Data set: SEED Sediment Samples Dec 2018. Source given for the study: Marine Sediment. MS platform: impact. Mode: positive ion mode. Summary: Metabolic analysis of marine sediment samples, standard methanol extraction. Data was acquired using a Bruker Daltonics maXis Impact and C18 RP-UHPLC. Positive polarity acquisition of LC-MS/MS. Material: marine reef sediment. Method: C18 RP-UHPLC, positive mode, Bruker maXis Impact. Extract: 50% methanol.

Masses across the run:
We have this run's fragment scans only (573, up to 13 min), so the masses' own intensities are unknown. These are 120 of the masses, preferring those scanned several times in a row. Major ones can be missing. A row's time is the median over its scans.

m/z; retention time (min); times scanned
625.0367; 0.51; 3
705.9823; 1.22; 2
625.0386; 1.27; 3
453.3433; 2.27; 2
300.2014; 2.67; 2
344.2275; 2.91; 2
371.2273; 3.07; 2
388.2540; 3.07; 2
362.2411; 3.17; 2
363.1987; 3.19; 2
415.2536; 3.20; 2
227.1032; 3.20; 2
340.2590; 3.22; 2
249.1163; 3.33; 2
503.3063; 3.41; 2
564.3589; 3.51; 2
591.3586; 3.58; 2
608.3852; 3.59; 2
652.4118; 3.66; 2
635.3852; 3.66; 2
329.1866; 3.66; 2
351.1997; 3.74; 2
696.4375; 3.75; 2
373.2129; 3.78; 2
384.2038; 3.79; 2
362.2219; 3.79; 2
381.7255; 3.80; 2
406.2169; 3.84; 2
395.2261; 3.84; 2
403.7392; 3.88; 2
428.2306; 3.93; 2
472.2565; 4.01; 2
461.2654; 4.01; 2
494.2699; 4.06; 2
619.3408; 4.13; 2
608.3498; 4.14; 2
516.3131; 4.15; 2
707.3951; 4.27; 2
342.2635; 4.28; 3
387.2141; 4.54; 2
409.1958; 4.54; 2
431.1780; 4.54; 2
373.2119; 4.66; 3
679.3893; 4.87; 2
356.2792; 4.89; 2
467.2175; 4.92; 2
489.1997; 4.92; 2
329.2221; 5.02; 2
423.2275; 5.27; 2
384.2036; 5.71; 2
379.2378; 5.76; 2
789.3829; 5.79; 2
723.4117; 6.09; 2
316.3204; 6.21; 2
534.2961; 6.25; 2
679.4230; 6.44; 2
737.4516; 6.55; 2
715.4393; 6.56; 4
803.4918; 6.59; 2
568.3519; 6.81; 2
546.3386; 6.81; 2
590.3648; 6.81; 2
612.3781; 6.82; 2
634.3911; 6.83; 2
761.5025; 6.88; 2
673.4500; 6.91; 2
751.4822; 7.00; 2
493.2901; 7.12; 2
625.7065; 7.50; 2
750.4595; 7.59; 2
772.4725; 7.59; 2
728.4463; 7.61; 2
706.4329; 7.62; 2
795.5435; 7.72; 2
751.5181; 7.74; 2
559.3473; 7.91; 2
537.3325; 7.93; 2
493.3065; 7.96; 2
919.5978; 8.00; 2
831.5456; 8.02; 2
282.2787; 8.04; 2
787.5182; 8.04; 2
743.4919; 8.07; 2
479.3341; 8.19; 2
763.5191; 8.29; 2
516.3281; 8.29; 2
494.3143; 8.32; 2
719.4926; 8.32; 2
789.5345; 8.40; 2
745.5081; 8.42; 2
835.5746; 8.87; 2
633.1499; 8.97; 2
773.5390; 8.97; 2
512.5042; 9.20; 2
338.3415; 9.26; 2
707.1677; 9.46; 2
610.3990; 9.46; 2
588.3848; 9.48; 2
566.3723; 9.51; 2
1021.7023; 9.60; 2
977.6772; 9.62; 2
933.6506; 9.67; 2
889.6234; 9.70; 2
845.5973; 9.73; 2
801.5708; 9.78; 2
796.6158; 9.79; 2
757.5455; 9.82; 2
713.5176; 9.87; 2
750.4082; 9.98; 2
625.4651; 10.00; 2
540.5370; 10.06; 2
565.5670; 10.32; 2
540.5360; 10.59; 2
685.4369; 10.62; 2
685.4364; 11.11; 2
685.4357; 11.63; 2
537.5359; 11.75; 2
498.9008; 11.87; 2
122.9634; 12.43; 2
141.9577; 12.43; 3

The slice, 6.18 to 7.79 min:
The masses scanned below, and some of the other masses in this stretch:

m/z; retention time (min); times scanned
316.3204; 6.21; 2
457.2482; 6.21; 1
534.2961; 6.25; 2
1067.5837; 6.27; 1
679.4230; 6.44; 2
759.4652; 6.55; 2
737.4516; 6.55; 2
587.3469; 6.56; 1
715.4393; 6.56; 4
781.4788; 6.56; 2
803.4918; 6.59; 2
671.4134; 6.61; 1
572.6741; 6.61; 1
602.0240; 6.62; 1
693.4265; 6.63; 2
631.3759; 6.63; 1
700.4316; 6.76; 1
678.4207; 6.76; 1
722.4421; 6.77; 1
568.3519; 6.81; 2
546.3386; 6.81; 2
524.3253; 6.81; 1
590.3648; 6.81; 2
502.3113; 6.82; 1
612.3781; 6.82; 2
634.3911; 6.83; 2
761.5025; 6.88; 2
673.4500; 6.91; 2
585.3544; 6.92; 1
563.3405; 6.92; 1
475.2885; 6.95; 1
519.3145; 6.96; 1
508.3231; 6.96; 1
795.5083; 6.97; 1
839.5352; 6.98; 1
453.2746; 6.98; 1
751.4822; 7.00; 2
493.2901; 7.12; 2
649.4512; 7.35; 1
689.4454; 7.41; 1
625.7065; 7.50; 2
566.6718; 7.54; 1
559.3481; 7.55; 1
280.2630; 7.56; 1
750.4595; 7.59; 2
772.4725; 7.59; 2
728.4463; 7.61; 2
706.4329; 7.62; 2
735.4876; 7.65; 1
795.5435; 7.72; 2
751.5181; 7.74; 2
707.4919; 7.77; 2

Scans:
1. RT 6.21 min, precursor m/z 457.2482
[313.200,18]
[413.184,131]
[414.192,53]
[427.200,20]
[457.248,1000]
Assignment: Ion formula C29H33N2O3+; adduct and structure open.
Assigned peaks: 457.248 C29H33N2O3+ precursor; 427.200 C27H27N2O3+; 414.192 C26H26N2O3+•; 413.184 C26H25N2O3+
Possible structures (probability): 26% CCN(CC)c1ccc2c(-c3ccccc3C(=O)OC)c3ccc(=[N+](CC)CC)cc-3oc2c1 as [M]+; 4% CCN(CC)c1ccc2c(c1)Oc1cc(N(CC)CC)ccc1C21OC(=O)c2cc(C)ccc21 as [M+H]+; 70% not listed

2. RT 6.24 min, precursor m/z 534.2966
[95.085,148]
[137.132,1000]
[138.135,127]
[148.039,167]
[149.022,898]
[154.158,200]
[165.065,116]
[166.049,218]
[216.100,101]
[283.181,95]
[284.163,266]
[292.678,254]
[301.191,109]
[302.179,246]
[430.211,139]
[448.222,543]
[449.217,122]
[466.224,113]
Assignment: Small ions: 154.158 C10H20N+, 137.132 C10H17+, 95.085 C7H11+.

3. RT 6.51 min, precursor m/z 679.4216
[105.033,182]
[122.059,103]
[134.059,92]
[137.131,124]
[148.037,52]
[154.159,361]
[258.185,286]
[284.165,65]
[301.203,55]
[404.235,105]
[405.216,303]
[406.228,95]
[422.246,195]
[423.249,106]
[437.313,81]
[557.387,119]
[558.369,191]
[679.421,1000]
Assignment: Ion C42H55N4O4+, likely [M+H]+ of C42H54N4O4; structure open.
Assigned peaks: 679.421 C42H55N4O4+ precursor; 557.387 C40H49N2+; 437.313 C28H41N2O2+; 423.249 C25H33N3O3+•; 422.246 C30H32NO+; 406.228 C30H30O+•; 405.216 C25H29N2O3+; 404.235 C30H30N+; 301.203 C19H27NO2+•; 258.185 C17H24NO+; 154.159 C10H20N+; 148.037 C6H4N4O+•; 137.131 C10H17+; 134.059 C8H8NO+; 122.059 C7H8NO+; 105.033 C7H5O+

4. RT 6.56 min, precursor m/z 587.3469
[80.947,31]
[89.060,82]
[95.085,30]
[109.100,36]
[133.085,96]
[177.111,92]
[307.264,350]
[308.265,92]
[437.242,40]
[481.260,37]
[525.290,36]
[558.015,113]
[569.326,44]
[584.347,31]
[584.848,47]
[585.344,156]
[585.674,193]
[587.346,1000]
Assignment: Small ions: 133.085 C6H13O3+, 109.100 C8H13+, 95.085 C7H11+, 89.060 C4H9O2+.

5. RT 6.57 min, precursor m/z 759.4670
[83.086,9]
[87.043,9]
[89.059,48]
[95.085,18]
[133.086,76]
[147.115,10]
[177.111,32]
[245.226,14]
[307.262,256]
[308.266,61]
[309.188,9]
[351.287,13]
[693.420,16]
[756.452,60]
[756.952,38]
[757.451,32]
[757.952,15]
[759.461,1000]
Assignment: Small ions: 133.086 C6H13O3+, 95.085 C7H11+, 89.059 C4H9O2+.

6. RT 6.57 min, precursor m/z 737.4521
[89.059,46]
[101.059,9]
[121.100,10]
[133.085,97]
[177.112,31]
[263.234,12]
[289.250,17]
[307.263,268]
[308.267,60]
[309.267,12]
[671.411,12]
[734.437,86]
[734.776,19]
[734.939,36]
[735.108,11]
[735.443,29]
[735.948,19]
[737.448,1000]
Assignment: Small ions: 133.085 C6H13O3+, 89.059 C4H9O2+.

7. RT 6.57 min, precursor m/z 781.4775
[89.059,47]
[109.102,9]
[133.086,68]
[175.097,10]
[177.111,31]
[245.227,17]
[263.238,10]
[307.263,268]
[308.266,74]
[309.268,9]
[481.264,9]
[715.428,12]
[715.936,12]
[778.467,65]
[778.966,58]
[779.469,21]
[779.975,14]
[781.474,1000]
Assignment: Small ions: 133.086 C6H13O3+, 89.059 C4H9O2+.

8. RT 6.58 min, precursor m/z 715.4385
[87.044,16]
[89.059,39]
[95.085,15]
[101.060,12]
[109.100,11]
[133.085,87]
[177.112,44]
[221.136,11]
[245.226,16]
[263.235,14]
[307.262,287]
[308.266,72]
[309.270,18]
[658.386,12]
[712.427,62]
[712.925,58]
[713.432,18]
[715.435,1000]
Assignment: Small ions: 133.085 C6H13O3+, 95.085 C7H11+, 89.059 C4H9O2+, 87.044 C4H7O2+.

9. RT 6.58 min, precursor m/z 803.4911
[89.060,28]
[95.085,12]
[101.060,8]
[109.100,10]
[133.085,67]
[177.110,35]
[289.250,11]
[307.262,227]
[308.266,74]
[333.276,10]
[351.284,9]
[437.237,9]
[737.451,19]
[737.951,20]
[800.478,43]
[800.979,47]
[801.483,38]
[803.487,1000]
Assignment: Small ions: 133.085 C6H13O3+, 95.085 C7H11+.

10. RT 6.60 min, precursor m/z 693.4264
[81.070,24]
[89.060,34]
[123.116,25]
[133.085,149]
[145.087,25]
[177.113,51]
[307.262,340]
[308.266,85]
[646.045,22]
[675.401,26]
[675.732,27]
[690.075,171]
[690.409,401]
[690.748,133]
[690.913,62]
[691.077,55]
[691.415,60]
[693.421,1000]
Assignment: Small ions: 133.085 C6H13O3+, 123.116 C9H15+, 89.060 C4H9O2+, 81.070 C6H9+.

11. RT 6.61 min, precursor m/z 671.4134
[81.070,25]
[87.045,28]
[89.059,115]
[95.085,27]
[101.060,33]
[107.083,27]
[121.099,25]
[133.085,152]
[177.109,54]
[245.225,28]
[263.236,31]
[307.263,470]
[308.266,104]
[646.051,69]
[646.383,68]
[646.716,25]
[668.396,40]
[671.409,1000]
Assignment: Small ions: 95.085 C7H11+, 89.059 C4H9O2+.

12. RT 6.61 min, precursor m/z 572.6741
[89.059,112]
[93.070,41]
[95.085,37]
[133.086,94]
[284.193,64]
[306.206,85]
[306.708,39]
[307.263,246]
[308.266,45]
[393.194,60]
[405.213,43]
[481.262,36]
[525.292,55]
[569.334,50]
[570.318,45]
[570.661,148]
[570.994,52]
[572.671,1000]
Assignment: Small ions: 95.085 C7H11+, 89.059 C4H9O2+.

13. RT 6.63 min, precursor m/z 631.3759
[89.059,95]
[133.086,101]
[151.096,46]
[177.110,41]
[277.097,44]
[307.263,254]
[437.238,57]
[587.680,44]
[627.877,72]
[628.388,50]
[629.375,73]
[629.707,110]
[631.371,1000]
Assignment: Small ions: 133.086 C6H13O3+, 89.059 C4H9O2+.

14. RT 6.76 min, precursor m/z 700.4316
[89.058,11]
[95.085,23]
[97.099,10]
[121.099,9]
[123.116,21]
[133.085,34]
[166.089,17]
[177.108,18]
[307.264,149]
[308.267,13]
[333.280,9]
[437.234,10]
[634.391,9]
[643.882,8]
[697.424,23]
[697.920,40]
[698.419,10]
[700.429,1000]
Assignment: Small ions: 123.116 C9H15+, 95.085 C7H11+.

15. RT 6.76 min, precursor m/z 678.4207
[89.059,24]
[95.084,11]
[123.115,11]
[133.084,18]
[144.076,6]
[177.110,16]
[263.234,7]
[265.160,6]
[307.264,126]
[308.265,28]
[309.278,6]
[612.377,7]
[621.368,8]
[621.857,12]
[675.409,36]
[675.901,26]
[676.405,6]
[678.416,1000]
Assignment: Small ions: 144.076 C5H10N3O2+, 89.059 C4H9O2+.

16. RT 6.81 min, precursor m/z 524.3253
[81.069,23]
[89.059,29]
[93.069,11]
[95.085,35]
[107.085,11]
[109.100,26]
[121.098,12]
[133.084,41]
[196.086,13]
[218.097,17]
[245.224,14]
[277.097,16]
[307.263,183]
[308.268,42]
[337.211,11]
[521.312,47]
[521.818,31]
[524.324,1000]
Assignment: Small ions: 107.085 C8H11+, 95.085 C7H11+, 93.069 C7H9+, 89.059 C4H9O2+, 81.069 C6H9+.

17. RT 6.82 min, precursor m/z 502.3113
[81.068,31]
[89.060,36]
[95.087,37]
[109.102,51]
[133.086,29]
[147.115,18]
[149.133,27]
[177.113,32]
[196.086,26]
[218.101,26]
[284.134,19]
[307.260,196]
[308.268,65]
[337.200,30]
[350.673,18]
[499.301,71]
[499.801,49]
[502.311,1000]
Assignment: Small ions: 89.060 C4H9O2+.

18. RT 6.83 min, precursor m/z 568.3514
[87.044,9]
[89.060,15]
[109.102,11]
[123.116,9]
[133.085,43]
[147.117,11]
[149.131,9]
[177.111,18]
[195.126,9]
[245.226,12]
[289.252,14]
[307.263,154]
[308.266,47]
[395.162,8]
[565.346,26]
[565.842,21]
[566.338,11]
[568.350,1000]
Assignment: Small ions: 133.085 C6H13O3+, 123.116 C9H15+, 87.044 C4H7O2+.

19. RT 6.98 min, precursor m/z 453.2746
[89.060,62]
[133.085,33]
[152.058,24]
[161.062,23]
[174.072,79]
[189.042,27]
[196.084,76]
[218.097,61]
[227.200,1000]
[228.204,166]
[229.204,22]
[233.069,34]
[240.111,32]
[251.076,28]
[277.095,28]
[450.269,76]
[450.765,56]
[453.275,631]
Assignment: Tentatively Repaglinide, CCOc1cc(CC(=O)NC(CC(C)C)c2ccccc2N2CCCCC2)ccc1C(=O)O (C27H36N2O4, [M+H]+). This scan alone may not settle the call.
Assigned peaks: 227.200 C14H27O2+
Possible structures for C27H36N2O4 [M+H]+ (probability): 56% Repaglinide, CCOc1cc(CC(=O)NC(CC(C)C)c2ccccc2N2CCCCC2)ccc1C(=O)O; 44% not listed

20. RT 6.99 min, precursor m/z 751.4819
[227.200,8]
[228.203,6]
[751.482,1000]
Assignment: Tentatively CCCCCCCCCCCC(=O)OCCOCCOCCOCCOCCOCCOCCOCCOCCOCCOCCOCCO or a related isomer (C36H72O14, [M+Na]+).
Assigned peaks: 751.482 C36H72NaO14+ precursor; 227.200 C14H27O2+

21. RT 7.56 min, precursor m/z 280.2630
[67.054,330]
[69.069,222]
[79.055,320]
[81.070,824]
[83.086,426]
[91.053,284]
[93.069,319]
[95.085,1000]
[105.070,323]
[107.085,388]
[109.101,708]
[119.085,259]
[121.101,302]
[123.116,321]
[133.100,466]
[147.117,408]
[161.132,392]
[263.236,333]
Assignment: A weak lead: FA 18:2 amide, C18H33NO, [M+H]+.
Assigned peaks: 263.236 C18H31O+; 147.117 C11H15+; 133.100 C10H13+; 123.116 C9H15+; 121.101 C9H13+; 119.085 C9H11+; 109.101 C8H13+; 107.085 C8H11+; 105.070 C8H9+; 95.085 C7H11+; 93.069 C7H9+; 91.053 C7H7+; 83.086 C6H11+; 81.070 C6H9+; 69.069 C5H9+; 67.054 C5H7+

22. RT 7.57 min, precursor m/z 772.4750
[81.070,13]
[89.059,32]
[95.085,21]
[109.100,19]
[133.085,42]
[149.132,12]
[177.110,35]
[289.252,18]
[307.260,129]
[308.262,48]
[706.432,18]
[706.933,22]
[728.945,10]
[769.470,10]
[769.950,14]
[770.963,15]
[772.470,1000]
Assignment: Small ions: 149.132 C11H17+, 133.085 C6H13O3+, 109.100 C8H13+, 95.085 C7H11+, 89.059 C4H9O2+, 81.070 C6H9+.

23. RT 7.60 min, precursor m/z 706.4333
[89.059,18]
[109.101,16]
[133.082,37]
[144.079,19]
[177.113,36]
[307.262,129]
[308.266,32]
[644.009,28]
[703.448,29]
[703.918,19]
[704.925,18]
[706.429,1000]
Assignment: Small ions: 109.101 C8H13+, 89.059 C4H9O2+.

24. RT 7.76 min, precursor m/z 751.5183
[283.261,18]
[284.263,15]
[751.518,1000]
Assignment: Tentatively CCCCCCCCCCCCOCCOCCOCCOCCOCCOCCOCCOCCOCCOCCOCCOCCOC or a related isomer (C37H76O13, [M+Na]+). Another ion of the same compound would help confirm this.
Assigned peaks: 751.518 C37H76NaO13+ precursor; 283.261 C18H35O2+

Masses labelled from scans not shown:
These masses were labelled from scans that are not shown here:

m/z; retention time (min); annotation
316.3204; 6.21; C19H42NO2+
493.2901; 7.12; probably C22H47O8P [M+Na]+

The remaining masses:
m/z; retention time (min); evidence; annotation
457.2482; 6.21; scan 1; C29H33N2O3+
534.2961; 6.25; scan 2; unknown
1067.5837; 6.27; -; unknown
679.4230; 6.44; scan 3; probably C42H54N4O4 [M+H]+
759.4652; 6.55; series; probably a PEG-type polymer or detergent, in a series 44.026 Da apart in neutral mass
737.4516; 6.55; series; probably a PEG-type polymer or detergent, in a series 44.026 Da apart in neutral mass
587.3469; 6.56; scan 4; unknown
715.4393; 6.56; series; probably a PEG-type polymer or detergent, in a series 44.026 Da apart in neutral mass
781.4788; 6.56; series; probably a PEG-type polymer or detergent, in a series 44.026 Da apart in neutral mass
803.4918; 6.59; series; probably a PEG-type polymer or detergent, in a series 44.026 Da apart in neutral mass
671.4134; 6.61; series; probably a PEG-type polymer or detergent, in a series 44.026 Da apart in neutral mass
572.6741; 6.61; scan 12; unknown
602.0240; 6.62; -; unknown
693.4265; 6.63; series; probably a PEG-type polymer or detergent, in a series 44.026 Da apart in neutral mass
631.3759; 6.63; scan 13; unknown
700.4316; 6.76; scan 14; unknown
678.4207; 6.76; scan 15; unknown
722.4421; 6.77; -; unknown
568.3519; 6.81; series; probably a PEG-type polymer or detergent, in a series 44.026 Da apart in neutral mass
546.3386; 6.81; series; probably a PEG-type polymer or detergent, in a series 44.026 Da apart in neutral mass
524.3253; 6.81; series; probably a PEG-type polymer or detergent, in a series 44.026 Da apart in neutral mass
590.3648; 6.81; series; probably a PEG-type polymer or detergent, in a series 44.026 Da apart in neutral mass
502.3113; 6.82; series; probably a PEG-type polymer or detergent, in a series 44.026 Da apart in neutral mass
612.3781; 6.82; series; probably a PEG-type polymer or detergent, in a series 44.026 Da apart in neutral mass
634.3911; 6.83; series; probably a PEG-type polymer or detergent, in a series 44.026 Da apart in neutral mass
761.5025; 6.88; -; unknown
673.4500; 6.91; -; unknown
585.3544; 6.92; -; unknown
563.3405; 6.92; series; probably a PEG-type polymer or detergent, in a series 44.026 Da apart in neutral mass
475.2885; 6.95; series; probably a PEG-type polymer or detergent, in a series 44.026 Da apart in neutral mass
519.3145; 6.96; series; probably a PEG-type polymer or detergent, in a series 44.026 Da apart in neutral mass
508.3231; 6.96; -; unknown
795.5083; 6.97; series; probably a PEG-type polymer or detergent, in a series 44.026 Da apart in neutral mass
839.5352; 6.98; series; probably a PEG-type polymer or detergent, in a series 44.026 Da apart in neutral mass
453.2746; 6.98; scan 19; tentatively Repaglinide, C27H36N2O4 [M+H]+
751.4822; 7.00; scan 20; tentatively CCCCCCCCCCCC(=O)OCCOCCOCCOCCOCCOCCOCCOCCOCCOCCOCCOCCO or an isomer, C36H72O14 [M+Na]+, usually a lab contaminant
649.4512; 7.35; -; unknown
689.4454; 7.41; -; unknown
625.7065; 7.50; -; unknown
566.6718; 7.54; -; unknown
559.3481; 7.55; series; probably a PEG-type polymer or detergent, in a series 44.026 Da apart in neutral mass
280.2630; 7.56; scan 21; tentatively FA 18:2 amide, C18H33NO [M+H]+
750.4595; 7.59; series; probably a PEG-type polymer or detergent, in a series 44.026 Da apart in neutral mass
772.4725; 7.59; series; probably a PEG-type polymer or detergent, in a series 44.026 Da apart in neutral mass
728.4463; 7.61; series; probably a PEG-type polymer or detergent, in a series 44.026 Da apart in neutral mass
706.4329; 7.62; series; probably a PEG-type polymer or detergent, in a series 44.026 Da apart in neutral mass
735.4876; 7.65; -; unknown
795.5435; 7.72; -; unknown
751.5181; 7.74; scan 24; tentatively CCCCCCCCCCCCOCCOCCOCCOCCOCCOCCOCCOCCOCCOCCOCCOCCOC or an isomer, C37H76O13 [M+Na]+, usually a lab contaminant
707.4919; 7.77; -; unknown